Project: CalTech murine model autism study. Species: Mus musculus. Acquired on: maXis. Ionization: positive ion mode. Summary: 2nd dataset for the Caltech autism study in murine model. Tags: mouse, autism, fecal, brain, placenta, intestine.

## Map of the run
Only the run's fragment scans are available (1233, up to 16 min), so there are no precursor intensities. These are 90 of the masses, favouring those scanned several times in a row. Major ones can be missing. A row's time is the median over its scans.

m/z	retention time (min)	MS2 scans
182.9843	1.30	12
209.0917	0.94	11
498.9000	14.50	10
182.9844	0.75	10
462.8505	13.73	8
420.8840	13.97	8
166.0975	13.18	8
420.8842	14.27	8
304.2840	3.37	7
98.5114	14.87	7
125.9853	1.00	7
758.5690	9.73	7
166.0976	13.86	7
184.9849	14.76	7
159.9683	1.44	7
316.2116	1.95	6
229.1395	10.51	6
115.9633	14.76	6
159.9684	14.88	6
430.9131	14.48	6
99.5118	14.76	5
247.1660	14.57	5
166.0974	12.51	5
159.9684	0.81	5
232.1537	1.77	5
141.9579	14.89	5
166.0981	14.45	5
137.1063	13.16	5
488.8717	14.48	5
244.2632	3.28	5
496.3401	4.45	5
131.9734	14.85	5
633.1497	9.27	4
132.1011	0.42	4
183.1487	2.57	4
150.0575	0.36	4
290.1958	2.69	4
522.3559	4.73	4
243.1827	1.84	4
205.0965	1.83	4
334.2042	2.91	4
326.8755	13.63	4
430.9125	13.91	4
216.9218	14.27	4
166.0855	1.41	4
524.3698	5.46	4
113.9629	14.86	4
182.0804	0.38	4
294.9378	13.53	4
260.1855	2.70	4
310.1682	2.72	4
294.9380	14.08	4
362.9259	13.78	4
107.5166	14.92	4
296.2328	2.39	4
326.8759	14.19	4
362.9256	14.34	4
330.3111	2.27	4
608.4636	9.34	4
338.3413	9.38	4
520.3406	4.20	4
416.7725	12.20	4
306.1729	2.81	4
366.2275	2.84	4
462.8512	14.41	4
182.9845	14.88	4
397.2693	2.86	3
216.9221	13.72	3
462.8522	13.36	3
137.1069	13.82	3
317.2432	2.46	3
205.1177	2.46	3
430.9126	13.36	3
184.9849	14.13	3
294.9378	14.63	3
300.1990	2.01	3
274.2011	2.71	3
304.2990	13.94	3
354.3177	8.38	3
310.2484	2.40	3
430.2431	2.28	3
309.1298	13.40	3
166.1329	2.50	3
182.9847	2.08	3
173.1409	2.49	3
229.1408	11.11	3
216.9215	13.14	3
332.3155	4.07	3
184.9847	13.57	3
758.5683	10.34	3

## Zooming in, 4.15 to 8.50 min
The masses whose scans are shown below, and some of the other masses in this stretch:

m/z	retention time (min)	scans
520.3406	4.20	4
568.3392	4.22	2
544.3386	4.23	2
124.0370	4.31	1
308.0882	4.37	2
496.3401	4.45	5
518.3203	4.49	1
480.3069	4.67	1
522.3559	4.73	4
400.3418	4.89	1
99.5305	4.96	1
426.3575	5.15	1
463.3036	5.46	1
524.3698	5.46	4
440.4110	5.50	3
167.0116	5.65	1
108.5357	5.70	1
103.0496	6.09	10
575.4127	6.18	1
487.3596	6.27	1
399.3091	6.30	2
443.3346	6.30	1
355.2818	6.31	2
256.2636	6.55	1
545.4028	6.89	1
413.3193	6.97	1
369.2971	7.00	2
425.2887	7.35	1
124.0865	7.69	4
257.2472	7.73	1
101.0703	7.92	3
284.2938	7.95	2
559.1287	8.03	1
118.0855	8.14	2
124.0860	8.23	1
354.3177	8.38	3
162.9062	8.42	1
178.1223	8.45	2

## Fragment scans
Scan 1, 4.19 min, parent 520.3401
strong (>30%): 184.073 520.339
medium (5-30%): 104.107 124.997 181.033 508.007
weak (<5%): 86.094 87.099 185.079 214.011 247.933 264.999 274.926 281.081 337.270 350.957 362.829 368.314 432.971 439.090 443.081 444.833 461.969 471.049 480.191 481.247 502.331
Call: lysophosphatidylcholine; LPC 18:2; C26H50NO7P; [M+H]+.

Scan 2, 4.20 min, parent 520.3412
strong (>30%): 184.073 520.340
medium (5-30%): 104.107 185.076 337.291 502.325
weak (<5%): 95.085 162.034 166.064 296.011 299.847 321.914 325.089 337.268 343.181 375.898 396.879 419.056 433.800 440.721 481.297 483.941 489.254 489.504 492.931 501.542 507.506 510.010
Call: Assigned ions: 502.325 C26H49NO6P+, 184.073 C5H15NO4P+, 104.107 C5H14NO+. [M+H]+ of LPC 18:2, C26H50NO7P (rule-based lipid annotation).

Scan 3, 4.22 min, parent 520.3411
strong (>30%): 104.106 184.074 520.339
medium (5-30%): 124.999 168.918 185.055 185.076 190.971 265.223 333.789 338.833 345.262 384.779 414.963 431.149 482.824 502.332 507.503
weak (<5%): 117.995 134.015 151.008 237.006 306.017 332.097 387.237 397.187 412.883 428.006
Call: Assigned ions: 124.999 C2H6O4P+, 104.106 C5H14NO+. [M+H]+ of LPC 18:2, C26H50NO7P (rule-based lipid annotation).

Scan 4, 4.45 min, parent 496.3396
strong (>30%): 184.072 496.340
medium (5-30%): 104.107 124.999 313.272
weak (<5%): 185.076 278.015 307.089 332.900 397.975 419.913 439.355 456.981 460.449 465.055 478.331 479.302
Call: Level 3: LPC 16:0 | C24H50NO7P | [M+H]+. Branching and the place of the chain on the backbone are not determined.

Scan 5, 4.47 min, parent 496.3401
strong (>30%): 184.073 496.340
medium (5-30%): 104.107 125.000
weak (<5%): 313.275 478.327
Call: Fragments: 478.327 C24H49NO6P+, 313.275 C19H37O3+, 184.073 C5H15NO4P+, 125.000 C2H6O4P+, 104.107 C5H14NO+. Fragments are those of a lysophosphatidylcholine. Mass fits LPC 16:0, C24H50NO7P, as [M+H]+. Branching and the place of the chain on the backbone are not determined.

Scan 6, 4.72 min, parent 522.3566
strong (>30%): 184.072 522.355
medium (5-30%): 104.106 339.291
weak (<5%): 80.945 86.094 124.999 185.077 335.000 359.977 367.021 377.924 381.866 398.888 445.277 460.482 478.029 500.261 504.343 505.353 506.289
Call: Fragment formulas: 339.291 C21H39O3+, 184.072 C5H15NO4P+, 124.999 C2H6O4P+, 104.106 C5H14NO+. lysophosphatidylcholine; LPC 18:1; C26H52NO7P; [M+H]+. Double-bond position and branching are not determined.

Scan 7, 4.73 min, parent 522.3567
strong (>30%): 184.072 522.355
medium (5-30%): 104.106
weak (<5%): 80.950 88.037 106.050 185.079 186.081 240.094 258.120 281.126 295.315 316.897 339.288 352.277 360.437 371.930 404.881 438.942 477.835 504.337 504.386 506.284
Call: Fragments: 185.079 C9H13O4+, 184.072 C5H15NO4P+, 104.106 C5H14NO+. [M+H]+ of LPC 18:1, C26H52NO7P (rule-based lipid annotation).

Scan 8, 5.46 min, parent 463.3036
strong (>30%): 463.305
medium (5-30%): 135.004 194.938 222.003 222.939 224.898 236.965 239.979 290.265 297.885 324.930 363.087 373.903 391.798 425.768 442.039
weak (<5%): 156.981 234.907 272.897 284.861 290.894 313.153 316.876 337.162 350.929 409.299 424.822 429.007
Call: Ion formula probably C27H43O6+. A better scan would help confirm this.

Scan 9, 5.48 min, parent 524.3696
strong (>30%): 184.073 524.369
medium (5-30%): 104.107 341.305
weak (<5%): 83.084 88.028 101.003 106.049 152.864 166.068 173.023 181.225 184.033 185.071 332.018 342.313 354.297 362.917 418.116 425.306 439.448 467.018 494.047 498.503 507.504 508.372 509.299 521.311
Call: Fragment formulas: 354.297 C21H40NO3+, 341.305 C21H41O3+, 184.073 C5H15NO4P+, 106.049 C3H8NO3+, 104.107 C5H14NO+, 83.084 C6H11+. lysophosphatidylcholine; LPC 18:0; C26H54NO7P; [M+H]+. Branching and the place of the chain on the backbone are not determined.

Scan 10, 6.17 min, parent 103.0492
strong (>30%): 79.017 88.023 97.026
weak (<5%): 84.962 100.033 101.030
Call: Ion formula probably C3H7N2O2+. A better scan would help confirm this. Some main peaks are unassigned, so the spectrum may be mixed.

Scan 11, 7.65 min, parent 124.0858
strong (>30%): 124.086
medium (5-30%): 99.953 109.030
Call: Ion formula probably C6H10N3+. A better scan would help confirm this.

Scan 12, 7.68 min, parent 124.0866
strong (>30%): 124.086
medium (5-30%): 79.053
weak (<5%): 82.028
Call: Ion formula C6H10N3+; adduct and structure open. A better scan would help confirm this.

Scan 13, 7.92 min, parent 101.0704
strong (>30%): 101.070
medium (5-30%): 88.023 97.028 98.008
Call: Ion formula probably C4H9N2O+.

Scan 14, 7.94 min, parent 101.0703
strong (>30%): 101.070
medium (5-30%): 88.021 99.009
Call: Ion formula C4H9N2O+; adduct and structure open. A better scan would help confirm this.

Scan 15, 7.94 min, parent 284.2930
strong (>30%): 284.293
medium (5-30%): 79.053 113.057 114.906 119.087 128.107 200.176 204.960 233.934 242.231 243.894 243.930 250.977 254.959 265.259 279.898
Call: Ion formula probably C18H38NO+. A better scan would help confirm this.

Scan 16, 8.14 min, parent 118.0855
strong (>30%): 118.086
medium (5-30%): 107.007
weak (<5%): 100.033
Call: Ion formula C5H12NO2+; adduct and structure open. A better scan would help confirm this.

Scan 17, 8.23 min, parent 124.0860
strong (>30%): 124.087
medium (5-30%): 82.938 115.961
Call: Ion formula probably C6H10N3+.

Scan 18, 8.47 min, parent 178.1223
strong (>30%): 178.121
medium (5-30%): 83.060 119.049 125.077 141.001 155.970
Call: Ion formula probably C11H16NO+.

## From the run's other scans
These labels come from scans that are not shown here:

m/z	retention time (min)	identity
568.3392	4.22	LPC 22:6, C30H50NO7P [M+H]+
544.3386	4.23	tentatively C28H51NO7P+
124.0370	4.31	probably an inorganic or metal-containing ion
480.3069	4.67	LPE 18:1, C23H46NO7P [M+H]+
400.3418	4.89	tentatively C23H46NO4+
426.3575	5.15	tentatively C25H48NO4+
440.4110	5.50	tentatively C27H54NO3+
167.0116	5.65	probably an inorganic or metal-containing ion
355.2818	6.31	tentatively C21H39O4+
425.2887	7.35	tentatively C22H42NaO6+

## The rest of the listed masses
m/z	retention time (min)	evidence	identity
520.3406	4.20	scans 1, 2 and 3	LPC 18:2, C26H50NO7P [M+H]+
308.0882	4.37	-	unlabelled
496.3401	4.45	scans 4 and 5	LPC 16:0, C24H50NO7P [M+H]+
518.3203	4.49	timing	probably [M+Na]+ of the molecule that gives 496.3401 (LPC 16:0)
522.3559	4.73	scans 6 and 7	LPC 18:1, C26H52NO7P [M+H]+
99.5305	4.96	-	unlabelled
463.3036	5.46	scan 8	tentatively C27H43O6+
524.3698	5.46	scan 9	LPC 18:0, C26H54NO7P [M+H]+
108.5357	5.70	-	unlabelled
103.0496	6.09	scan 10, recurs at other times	tentatively C3H7N2O2+ (the spectrum may be mixed) (perhaps background, or a peak's tail)
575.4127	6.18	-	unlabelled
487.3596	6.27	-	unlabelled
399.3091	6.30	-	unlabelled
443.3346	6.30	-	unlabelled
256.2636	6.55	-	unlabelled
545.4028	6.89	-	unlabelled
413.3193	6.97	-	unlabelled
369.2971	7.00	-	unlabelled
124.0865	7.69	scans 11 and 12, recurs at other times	tentatively C6H10N3+ (perhaps background, or a peak's tail)
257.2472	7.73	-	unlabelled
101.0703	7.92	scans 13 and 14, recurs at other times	tentatively C4H9N2O+ (perhaps background, or a peak's tail)
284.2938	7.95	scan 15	tentatively C18H38NO+
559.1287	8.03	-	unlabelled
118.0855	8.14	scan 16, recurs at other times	probably C5H12NO2+ (perhaps background, or a peak's tail)
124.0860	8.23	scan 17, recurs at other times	tentatively C6H10N3+ (perhaps background, or a peak's tail)
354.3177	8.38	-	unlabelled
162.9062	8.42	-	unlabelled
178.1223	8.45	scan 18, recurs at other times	tentatively C11H16NO+ (perhaps background, or a peak's tail)

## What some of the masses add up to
- At 4.45 min, 2 masses probably come from one molecule, LPC 16:0 (C24H50NO7P): 496.3401 [M+H]+ and 518.3203 [M+Na]+.